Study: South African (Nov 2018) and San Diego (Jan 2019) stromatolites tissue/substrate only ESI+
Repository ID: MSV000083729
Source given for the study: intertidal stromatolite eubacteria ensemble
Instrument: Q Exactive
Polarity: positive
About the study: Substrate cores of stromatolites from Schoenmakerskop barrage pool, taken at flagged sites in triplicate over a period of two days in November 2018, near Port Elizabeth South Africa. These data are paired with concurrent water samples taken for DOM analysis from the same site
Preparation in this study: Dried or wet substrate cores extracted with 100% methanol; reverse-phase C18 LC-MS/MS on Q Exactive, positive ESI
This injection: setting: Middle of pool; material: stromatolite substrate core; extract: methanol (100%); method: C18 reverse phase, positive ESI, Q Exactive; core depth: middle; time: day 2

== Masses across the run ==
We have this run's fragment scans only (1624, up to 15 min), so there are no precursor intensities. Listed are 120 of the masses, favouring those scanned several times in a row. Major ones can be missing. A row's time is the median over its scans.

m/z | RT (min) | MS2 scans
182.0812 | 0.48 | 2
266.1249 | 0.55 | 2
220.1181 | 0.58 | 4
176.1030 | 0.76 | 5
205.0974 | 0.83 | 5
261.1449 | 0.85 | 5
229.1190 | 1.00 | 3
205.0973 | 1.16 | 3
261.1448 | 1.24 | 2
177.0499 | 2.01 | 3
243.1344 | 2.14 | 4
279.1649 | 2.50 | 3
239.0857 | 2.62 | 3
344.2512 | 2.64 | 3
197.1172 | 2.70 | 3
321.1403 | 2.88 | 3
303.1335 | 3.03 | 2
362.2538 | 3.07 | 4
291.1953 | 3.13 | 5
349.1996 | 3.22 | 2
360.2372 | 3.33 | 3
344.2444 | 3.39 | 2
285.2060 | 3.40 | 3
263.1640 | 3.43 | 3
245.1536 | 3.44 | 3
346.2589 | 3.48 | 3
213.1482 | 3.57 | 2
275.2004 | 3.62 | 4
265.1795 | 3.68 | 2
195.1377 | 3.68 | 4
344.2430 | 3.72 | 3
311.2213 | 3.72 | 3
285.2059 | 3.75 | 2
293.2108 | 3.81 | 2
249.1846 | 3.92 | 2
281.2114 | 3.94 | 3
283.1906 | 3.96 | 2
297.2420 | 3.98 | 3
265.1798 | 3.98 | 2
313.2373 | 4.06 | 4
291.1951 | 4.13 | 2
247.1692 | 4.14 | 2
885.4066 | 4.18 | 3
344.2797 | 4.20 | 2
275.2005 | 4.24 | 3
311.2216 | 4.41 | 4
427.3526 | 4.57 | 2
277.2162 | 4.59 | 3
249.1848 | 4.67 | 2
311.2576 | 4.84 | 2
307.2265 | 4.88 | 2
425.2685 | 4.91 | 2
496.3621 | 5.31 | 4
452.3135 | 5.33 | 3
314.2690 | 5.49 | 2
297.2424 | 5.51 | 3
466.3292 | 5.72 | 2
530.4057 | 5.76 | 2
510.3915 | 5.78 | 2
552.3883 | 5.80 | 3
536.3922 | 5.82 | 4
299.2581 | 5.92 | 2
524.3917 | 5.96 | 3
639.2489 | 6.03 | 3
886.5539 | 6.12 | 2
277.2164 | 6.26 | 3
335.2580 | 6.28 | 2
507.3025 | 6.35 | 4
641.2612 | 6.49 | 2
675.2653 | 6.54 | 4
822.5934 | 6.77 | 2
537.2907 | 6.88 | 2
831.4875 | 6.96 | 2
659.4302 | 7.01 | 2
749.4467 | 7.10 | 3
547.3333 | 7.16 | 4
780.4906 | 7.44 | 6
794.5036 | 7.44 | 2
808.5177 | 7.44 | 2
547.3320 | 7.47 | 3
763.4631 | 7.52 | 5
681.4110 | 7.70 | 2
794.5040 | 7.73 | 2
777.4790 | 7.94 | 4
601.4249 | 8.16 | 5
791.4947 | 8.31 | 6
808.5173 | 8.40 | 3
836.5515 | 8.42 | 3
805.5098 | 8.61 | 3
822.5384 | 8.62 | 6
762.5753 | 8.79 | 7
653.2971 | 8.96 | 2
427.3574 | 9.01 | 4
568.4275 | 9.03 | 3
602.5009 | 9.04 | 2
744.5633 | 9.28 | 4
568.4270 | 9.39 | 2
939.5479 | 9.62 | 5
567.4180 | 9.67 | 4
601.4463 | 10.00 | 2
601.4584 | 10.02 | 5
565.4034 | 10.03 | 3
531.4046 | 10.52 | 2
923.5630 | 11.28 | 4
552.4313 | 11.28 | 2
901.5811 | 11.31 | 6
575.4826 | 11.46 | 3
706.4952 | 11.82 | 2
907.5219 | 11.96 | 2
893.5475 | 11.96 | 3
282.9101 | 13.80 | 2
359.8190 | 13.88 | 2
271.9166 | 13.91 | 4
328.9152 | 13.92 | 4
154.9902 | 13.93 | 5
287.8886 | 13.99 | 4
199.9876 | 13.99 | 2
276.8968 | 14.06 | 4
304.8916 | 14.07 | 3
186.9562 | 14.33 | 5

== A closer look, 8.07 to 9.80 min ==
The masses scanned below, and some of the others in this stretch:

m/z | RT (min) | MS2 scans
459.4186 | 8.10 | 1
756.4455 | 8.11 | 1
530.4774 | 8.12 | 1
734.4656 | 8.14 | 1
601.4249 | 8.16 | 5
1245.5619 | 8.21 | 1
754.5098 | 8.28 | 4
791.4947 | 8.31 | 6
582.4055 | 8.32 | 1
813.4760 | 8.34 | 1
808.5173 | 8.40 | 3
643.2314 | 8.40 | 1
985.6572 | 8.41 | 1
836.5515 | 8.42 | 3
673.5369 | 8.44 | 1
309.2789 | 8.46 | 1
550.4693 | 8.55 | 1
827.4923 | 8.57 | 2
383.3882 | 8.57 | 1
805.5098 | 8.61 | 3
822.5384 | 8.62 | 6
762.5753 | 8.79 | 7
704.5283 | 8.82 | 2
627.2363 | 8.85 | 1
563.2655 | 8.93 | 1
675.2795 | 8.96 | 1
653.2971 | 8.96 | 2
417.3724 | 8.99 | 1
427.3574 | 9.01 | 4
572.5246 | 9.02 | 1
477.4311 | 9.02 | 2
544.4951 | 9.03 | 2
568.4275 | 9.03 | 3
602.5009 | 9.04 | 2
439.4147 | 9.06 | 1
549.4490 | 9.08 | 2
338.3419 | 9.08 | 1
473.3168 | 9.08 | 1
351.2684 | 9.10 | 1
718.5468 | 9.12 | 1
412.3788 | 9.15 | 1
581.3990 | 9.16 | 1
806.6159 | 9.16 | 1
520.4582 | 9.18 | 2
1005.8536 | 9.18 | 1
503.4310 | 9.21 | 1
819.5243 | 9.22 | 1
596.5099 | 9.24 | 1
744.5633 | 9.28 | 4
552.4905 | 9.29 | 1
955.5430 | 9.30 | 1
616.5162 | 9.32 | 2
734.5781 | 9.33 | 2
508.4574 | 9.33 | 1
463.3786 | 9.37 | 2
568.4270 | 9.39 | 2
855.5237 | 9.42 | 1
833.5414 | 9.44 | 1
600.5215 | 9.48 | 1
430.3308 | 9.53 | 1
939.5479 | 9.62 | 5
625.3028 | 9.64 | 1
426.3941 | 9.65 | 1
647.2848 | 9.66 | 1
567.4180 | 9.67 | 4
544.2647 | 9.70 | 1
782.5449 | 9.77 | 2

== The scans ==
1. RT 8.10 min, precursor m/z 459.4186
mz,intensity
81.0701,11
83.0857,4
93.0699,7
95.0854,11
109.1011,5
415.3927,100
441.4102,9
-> Ion formula probably C31H55O2+. Estimated probability 0.84.
Peaks:
81.0701: C6H9+
83.0857: C6H11+
93.0699: C7H9+
95.0854: C7H11+
109.1011: C8H13+
415.3927: C29H51O+ (loss of C2H4O)
441.4102: C31H53O+ (loss of H2O)

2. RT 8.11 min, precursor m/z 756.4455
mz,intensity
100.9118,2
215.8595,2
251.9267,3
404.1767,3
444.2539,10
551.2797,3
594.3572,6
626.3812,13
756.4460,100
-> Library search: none. Formula candidates: C46H62NO8+, score 0.16.

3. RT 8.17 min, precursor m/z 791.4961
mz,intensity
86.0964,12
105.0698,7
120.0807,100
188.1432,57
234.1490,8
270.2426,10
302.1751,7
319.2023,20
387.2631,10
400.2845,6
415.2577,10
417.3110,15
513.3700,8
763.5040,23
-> Ion formula probably C45H67N4O8+. Estimated probability 0.61.
Peaks:
86.0964: C5H12N+
105.0698: C8H9+
120.0807: C8H10N+
188.1432: C13H18N+
234.1490: C14H20NO2+
270.2426: C16H32NO2+
302.1751: C18H24NO3+
319.2023: C18H27N2O3+
387.2631: C23H35N2O3+
400.2845: C25H38NO3+
415.2577: C24H35N2O4+
417.3110: C25H41N2O3+
513.3700: C31H49N2O4+

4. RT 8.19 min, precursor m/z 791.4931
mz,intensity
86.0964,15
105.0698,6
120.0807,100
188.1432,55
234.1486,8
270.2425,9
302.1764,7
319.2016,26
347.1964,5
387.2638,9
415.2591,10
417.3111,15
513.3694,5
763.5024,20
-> Ion formula probably C45H67N4O8+. Estimated probability 0.61.
Peaks:
86.0964: C5H12N+
105.0698: C8H9+
120.0807: C8H10N+
188.1432: C13H18N+
234.1486: C14H20NO2+
270.2425: C16H32NO2+
319.2016: C18H27N2O3+
347.1964: C19H27N2O4+
387.2638: C23H35N2O3+
415.2591: C24H35N2O4+
417.3111: C25H41N2O3+
513.3694: C31H49N2O4+
763.5024: C44H67N4O7+ (loss of CO)

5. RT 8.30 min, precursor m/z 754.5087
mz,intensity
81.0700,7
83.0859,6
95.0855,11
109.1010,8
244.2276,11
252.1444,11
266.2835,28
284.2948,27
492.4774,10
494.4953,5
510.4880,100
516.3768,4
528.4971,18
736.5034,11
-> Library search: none. Formula candidates: C41H72NO11+, score 0.66. The first would be C41H71NO11 as [M+H]+. Under C41H72NO11+: assigned product ions: 528.4971 C32H66NO4+, 510.4880 C32H64NO3+, 492.4774 C32H62NO2+, 284.2948 C18H38NO+, 266.2835 C18H36N+, 252.1444 C10H22NO6+, 244.2276 C14H30NO2+, 109.1010 C8H13+, 95.0855 C7H11+, 83.0859 C6H11+, 81.0700 C6H9+.

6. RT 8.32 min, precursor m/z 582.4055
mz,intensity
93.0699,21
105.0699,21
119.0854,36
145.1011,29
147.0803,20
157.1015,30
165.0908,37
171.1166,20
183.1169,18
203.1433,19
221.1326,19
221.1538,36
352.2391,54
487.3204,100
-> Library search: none. No confident formula. Small ions: 171.1166 C13H15+, 157.1015 C12H13+, 145.1011 C11H13+, 119.0854 C9H11+, 105.0699 C8H9+, 93.0699 C7H9+.

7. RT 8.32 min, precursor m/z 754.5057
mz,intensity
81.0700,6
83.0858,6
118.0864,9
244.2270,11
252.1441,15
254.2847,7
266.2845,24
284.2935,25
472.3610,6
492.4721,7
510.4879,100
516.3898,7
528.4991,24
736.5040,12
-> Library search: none. No confident formula. Small ions: 118.0864 C5H12NO2+, 83.0858 C6H11+, 81.0700 C6H9+.

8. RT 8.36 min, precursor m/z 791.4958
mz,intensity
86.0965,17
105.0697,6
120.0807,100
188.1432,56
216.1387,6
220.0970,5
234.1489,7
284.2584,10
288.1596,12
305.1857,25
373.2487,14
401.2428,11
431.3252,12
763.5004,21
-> Ion formula probably C45H67N4O8+. Estimated probability 0.58.
Peaks:
86.0965: C5H12N+
105.0697: C8H9+
120.0807: C8H10N+
188.1432: C13H18N+
216.1387: C14H18NO+
220.0970: C12H14NO3+
234.1489: C14H20NO2+
284.2584: C17H34NO2+
288.1596: C17H22NO3+
305.1857: C17H25N2O3+
373.2487: C22H33N2O3+
401.2428: C23H33N2O4+
431.3252: C26H43N2O3+
763.5004: C44H67N4O7+ (loss of CO)

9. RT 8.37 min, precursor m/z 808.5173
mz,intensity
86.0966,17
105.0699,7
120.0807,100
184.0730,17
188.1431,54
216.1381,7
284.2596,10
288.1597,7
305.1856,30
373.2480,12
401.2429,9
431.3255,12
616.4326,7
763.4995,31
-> Ion formula probably C45H70N5O8+. Estimated probability 0.70.
Peaks:
86.0966: C5H12N+
105.0699: C8H9+
120.0807: C8H10N+
188.1431: C13H18N+
216.1381: C14H18NO+
288.1597: C17H22NO3+
305.1856: C17H25N2O3+
373.2480: C22H33N2O3+
401.2429: C23H33N2O4+
616.4326: C35H58N3O6+ (loss of C10H12N2O2)
763.4995: C44H67N4O7+ (loss of CH3NO)

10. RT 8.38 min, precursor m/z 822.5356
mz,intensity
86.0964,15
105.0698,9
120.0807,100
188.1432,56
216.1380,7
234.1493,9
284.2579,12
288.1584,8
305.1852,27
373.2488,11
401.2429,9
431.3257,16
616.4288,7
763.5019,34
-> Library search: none. No confident formula. Small ions: 120.0807 C8H10N+, 105.0698 C8H9+, 86.0964 C5H12N+.

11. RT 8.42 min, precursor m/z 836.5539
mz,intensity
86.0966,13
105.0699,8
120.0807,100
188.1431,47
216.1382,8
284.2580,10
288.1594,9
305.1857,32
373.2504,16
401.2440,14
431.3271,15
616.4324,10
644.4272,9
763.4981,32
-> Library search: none. No confident formula. Small ions: 120.0807 C8H10N+, 105.0699 C8H9+, 86.0966 C5H12N+.

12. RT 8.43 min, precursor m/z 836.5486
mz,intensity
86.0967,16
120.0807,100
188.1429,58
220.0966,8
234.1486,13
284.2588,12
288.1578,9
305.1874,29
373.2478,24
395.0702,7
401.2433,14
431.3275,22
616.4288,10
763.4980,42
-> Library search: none. No confident formula. Small ions: 120.0807 C8H10N+, 86.0967 C5H12N+.

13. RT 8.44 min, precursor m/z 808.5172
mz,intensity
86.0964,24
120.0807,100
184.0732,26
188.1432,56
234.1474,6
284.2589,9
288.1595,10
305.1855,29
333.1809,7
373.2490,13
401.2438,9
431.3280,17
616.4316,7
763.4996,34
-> Ion formula probably C45H70N5O8+. Estimated probability 0.70.
Peaks:
86.0964: C5H12N+
120.0807: C8H10N+
188.1432: C13H18N+
284.2589: C17H34NO2+
288.1595: C17H22NO3+
305.1855: C17H25N2O3+
333.1809: C18H25N2O4+
373.2490: C22H33N2O3+
401.2438: C23H33N2O4+
431.3280: C26H43N2O3+
616.4316: C35H58N3O6+ (loss of C10H12N2O2)
763.4996: C44H67N4O7+ (loss of CH3NO)

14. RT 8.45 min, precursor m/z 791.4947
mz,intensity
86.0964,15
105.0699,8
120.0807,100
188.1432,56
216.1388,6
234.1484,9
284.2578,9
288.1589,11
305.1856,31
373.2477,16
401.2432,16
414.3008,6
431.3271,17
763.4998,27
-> Ion formula probably C45H67N4O8+. Estimated probability 0.58.
Peaks:
86.0964: C5H12N+
105.0699: C8H9+
120.0807: C8H10N+
188.1432: C13H18N+
216.1388: C14H18NO+
234.1484: C14H20NO2+
284.2578: C17H34NO2+
288.1589: C17H22NO3+
305.1856: C17H25N2O3+
373.2477: C22H33N2O3+
401.2432: C23H33N2O4+
414.3008: C26H40NO3+
431.3271: C26H43N2O3+
763.4998: C44H67N4O7+ (loss of CO)

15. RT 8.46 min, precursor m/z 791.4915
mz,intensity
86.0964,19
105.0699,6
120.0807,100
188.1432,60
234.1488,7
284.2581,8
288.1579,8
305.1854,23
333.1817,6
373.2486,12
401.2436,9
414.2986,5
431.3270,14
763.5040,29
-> Ion formula probably C45H67N4O8+. Estimated probability 0.58.
Peaks:
86.0964: C5H12N+
105.0699: C8H9+
120.0807: C8H10N+
188.1432: C13H18N+
234.1488: C14H20NO2+
284.2581: C17H34NO2+
305.1854: C17H25N2O3+
333.1817: C18H25N2O4+
373.2486: C22H33N2O3+
401.2436: C23H33N2O4+
431.3270: C26H43N2O3+

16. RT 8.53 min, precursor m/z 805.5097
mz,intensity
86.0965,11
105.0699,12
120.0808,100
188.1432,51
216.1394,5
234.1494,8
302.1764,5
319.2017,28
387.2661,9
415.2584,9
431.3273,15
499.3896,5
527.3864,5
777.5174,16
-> Ion formula probably C46H69N4O8+. Estimated probability 0.64.
Peaks:
86.0965: C5H12N+
105.0699: C8H9+
120.0808: C8H10N+
188.1432: C13H18N+
234.1494: C14H20NO2+
319.2017: C18H27N2O3+
415.2584: C24H35N2O4+
431.3273: C26H43N2O3+
499.3896: C31H51N2O3+
777.5174: C45H69N4O7+ (loss of CO)

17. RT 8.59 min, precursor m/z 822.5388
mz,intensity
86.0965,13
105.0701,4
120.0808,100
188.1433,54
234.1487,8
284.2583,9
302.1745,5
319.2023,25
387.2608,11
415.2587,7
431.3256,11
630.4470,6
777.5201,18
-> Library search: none. No confident formula. Small ions: 120.0808 C8H10N+, 86.0965 C5H12N+.

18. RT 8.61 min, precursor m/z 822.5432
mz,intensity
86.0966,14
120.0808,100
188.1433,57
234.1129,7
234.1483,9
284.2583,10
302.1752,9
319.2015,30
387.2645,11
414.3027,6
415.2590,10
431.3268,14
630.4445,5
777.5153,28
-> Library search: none. No confident formula. Small ions: 120.0808 C8H10N+, 86.0966 C5H12N+.

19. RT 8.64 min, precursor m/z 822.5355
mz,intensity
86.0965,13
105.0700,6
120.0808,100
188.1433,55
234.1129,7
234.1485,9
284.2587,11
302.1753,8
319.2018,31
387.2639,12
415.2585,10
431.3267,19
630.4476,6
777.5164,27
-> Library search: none. No confident formula. Neutral losses: CH3NO to 777.5164. Small ions: 120.0808 C8H10N+, 105.0700 C8H9+, 86.0965 C5H12N+.

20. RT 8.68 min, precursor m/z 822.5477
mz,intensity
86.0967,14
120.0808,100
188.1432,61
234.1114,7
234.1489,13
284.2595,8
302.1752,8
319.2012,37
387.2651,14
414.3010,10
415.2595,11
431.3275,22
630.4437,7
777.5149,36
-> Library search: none. No confident formula. Small ions: 120.0808 C8H10N+, 86.0967 C5H12N+.

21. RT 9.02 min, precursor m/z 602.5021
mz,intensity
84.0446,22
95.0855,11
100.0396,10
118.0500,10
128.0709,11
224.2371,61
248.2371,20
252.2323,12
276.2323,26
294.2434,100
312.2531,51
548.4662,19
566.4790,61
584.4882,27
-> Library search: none. No confident formula. Small ions: 128.0709 C6H10NO2+, 118.0500 C4H8NO3+, 100.0396 C4H6NO2+, 95.0855 C7H11+, 84.0446 C4H6NO+.

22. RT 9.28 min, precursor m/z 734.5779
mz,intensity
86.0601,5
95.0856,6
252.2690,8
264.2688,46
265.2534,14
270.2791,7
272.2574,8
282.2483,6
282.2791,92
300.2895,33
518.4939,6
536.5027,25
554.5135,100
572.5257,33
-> Ion C40H80NO10+, likely [M+H]+ of C40H79NO10; structure open. Estimated probability 0.99.
Peaks:
86.0601: C4H8NO+
95.0856: C7H11+
252.2690: C17H34N+
264.2688: C18H34N+
265.2534: C18H33O+
270.2791: C17H36NO+
272.2574: C16H34NO2+
282.2791: C18H36NO+
300.2895: C18H38NO2+
536.5027: C34H66NO3+ (loss of C6H14O7)
554.5135: C34H68NO4+ (loss of C6H12O6)
572.5257: C34H70NO5+ (loss of C6H10O5)

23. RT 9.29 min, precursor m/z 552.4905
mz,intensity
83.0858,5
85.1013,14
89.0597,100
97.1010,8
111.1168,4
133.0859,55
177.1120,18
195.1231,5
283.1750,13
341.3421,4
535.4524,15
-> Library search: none. No confident formula. Small ions: 133.0859 C6H13O3+, 97.1010 C7H13+, 89.0597 C4H9O2+, 85.1013 C6H13+, 83.0858 C6H11+.

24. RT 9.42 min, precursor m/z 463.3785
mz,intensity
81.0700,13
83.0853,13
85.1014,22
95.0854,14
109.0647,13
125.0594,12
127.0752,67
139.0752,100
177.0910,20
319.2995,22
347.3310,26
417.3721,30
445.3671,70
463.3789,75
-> The ion is C29H51O4+. Estimated probability 0.99.
Peaks:
81.0700: C6H9+
83.0853: C6H11+
85.1014: C6H13+
95.0854: C7H11+
109.0647: C7H9O+
125.0594: C7H9O2+
127.0752: C7H11O2+
139.0752: C8H11O2+
177.0910: C11H13O2+
319.2995: C22H39O+ (loss of C7H12O3)
347.3310: C24H43O+ (loss of C5H8O3)
417.3721: C28H49O2+ (loss of CH2O2)
445.3671: C29H49O3+ (loss of H2O)
463.3789: C29H51O4+ (precursor)

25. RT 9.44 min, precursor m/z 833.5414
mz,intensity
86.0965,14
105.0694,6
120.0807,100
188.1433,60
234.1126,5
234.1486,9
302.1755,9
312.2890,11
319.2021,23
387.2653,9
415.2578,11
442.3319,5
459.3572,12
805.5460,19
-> Ion C48H73N4O8+, likely [M+H]+ of C48H72N4O8; structure open. Estimated probability 0.97.
Peaks:
86.0965: C5H12N+
105.0694: C8H9+
120.0807: C8H10N+
188.1433: C13H18N+
234.1126: C13H16NO3+
234.1486: C14H20NO2+
302.1755: C18H24NO3+
312.2890: C19H38NO2+
319.2021: C18H27N2O3+
387.2653: C23H35N2O3+
415.2578: C24H35N2O4+
442.3319: C28H44NO3+
459.3572: C28H47N2O3+
805.5460: C47H73N4O7+ (loss of CO)

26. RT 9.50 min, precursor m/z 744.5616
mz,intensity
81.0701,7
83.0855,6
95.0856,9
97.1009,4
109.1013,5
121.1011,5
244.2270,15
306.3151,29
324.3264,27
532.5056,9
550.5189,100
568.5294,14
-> Ion C41H78NO10+, likely [M+H]+ of C41H77NO10; structure open. Estimated probability 0.94. Likely class: Sphingolipids.
Chance of each structure for C41H77NO10 [M+H]+:
0.50 CCCCCCCCCCCCC(O)C(=O)NC(COC1OC(C(=O)O)C(O)C(O)C1O)C(O)CCCCCCCCCC1CC1CCCCCC
0.50 not listed
Peaks:
81.0701: C6H9+
83.0855: C6H11+
95.0856: C7H11+
97.1009: C7H13+
109.1013: C8H13+
244.2270: C14H30NO2+
306.3151: C21H40N+
324.3264: C21H42NO+
550.5189: C35H68NO3+ (loss of C6H10O7)
568.5294: C35H70NO4+ (loss of C6H8O6)

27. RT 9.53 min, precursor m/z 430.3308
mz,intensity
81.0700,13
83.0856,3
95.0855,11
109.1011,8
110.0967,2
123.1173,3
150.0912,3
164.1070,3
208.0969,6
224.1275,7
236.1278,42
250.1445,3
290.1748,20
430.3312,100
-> Ion formula probably C27H44NO3+. Estimated probability 0.90.
Peaks:
81.0700: C6H9+
83.0856: C6H11+
95.0855: C7H11+
109.1011: C8H13+
110.0967: C7H12N+
123.1173: C9H15+
150.0912: C9H12NO+
164.1070: C10H14NO+
208.0969: C11H14NO3+
224.1275: C12H18NO3+
236.1278: C13H18NO3+ (loss of C14H26)
250.1445: C14H20NO3+ (loss of C13H24)
290.1748: C17H24NO3+ (loss of C10H20)
430.3312: C27H44NO3+ (precursor)

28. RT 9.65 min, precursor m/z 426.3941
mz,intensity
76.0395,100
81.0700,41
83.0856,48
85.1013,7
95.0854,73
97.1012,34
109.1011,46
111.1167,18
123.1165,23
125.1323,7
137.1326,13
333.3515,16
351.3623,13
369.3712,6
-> Ion C26H52NO3+, likely [M+H]+ of C26H51NO3; structure open. Estimated probability 0.98.
Peaks:
76.0395: C2H6NO2+
81.0700: C6H9+
83.0856: C6H11+
85.1013: C6H13+
95.0854: C7H11+
97.1012: C7H13+
109.1011: C8H13+
111.1167: C8H15+
123.1165: C9H15+
125.1323: C9H17+
137.1326: C10H17+
333.3515: C24H45+ (loss of C2H7NO3)
351.3623: C24H47O+ (loss of C2H5NO2)
369.3712: C24H49O2+ (loss of C2H3NO)

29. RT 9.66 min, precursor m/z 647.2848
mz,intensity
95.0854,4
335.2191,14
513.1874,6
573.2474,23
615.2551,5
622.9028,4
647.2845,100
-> Ion C36H40N4NaO6+, likely [M+Na]+ of C36H40N4O6; structure open. Another ion of the same compound would help confirm this. Estimated probability 0.87.
Peaks:
95.0854: C7H11+
647.2845: C36H40N4NaO6+ (precursor)

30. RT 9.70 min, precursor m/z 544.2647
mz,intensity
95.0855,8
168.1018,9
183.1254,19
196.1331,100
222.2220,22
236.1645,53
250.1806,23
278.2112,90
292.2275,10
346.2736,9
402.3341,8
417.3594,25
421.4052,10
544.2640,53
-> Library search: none. Formula candidates: C28H38N3O8+, score 0.22. Small ions: 95.0855 C7H11+.

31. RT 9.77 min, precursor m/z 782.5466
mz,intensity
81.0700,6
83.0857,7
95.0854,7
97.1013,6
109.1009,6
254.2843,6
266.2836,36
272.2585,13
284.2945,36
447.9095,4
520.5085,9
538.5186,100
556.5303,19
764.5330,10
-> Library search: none. No confident formula. Small ions: 109.1009 C8H13+, 97.1013 C7H13+, 95.0854 C7H11+, 83.0857 C6H11+, 81.0700 C6H9+.

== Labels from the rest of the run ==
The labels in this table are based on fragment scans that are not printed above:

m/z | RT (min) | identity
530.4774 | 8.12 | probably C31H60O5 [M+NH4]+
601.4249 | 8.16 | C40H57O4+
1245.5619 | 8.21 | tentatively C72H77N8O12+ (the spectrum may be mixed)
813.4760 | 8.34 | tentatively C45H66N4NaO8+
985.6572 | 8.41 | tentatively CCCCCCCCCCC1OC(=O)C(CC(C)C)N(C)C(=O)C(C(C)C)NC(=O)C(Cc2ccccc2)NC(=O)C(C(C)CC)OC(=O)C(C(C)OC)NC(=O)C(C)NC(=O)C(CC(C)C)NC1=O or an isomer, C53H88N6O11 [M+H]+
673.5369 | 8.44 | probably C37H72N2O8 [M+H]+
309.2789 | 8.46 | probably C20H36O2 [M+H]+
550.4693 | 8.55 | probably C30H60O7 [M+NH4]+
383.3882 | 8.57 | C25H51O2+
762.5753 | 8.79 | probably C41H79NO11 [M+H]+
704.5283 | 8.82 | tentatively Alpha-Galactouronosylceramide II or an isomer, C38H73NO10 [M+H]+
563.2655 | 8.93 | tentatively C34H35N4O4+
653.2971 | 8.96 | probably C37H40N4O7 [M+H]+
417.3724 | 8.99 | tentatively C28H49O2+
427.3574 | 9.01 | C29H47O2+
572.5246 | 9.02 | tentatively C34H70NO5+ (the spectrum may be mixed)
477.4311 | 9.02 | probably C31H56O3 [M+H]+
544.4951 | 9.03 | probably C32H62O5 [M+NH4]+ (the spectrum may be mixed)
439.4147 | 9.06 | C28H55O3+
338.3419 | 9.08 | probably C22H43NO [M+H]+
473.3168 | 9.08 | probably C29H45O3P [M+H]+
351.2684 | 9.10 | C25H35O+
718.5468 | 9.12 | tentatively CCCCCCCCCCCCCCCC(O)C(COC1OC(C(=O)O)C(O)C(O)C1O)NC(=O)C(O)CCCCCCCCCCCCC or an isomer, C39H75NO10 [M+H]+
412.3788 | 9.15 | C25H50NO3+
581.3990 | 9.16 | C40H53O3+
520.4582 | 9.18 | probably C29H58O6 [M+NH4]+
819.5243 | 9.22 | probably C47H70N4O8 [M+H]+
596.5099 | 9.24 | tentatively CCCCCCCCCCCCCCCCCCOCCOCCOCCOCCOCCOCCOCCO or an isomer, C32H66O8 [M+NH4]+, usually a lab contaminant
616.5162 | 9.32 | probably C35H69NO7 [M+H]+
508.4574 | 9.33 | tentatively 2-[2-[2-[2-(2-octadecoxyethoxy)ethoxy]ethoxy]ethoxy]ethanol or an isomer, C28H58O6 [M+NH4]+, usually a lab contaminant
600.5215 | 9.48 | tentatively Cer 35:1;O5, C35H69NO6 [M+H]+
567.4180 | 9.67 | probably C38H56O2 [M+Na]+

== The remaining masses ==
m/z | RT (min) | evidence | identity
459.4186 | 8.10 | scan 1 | tentatively C31H55O2+
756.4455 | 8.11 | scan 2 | no label
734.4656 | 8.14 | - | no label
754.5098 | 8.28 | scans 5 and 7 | no label
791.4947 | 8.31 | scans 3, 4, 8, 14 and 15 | tentatively C45H67N4O8+
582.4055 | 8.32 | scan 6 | no label
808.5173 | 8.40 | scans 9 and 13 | tentatively C45H70N5O8+
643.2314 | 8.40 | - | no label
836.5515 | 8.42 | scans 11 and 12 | no label
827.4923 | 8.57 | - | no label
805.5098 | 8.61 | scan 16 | tentatively C46H69N4O8+
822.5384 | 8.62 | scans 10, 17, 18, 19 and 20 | no label
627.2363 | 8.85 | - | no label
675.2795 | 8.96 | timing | probably [M+Na]+ of the molecule that gives 653.2971 (C37H40N4O7)
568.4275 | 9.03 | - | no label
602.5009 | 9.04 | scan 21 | no label
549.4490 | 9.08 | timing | probably [M+Na]+ of the molecule that gives 544.4951 (C32H62O5)
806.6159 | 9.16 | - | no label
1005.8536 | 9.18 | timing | probably [2M+H]+ of the molecule that gives 520.4582 (C29H58O6)
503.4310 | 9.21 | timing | probably [M+H]+ of the molecule that gives 520.4582 (C29H58O6)
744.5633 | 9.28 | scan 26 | probably C41H77NO10 [M+H]+
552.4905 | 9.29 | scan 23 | no label
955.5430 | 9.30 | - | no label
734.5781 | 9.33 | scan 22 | probably C40H79NO10 [M+H]+
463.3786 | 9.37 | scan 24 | C29H51O4+
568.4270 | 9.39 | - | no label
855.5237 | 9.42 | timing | probably [M+Na]+ of the molecule that gives 833.5414 (C48H72N4O8)
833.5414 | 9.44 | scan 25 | probably C48H72N4O8 [M+H]+
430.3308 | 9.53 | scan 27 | tentatively C27H44NO3+
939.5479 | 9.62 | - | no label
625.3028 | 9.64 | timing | probably [M+H]+ of the molecule that gives 647.2848 (C36H40N4O6)
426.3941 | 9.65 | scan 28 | probably C26H51NO3 [M+H]+
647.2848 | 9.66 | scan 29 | probably C36H40N4O6 [M+Na]+
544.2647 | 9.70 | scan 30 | no label
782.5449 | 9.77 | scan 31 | no label

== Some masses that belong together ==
- At 8.96 min, 2 masses probably come from one molecule, C37H40N4O7: 653.2971 [M+H]+ and 675.2795 [M+Na]+.
- At 9.03 min, 2 masses probably come from one molecule, C32H62O5: 544.4951 [M+NH4]+ and 549.4490 [M+Na]+.
- At 9.18 min, 3 masses probably come from one molecule, C29H58O6: 520.4582 [M+NH4]+, 503.4310 [M+H]+ and 1005.8536 [2M+H]+.
- At 9.44 min, 2 masses probably come from one molecule, C48H72N4O8: 833.5414 [M+H]+ and 855.5237 [M+Na]+.
- At 9.66 min, 2 masses probably come from one molecule, C36H40N4O6: 647.2848 [M+Na]+ and 625.3028 [M+H]+.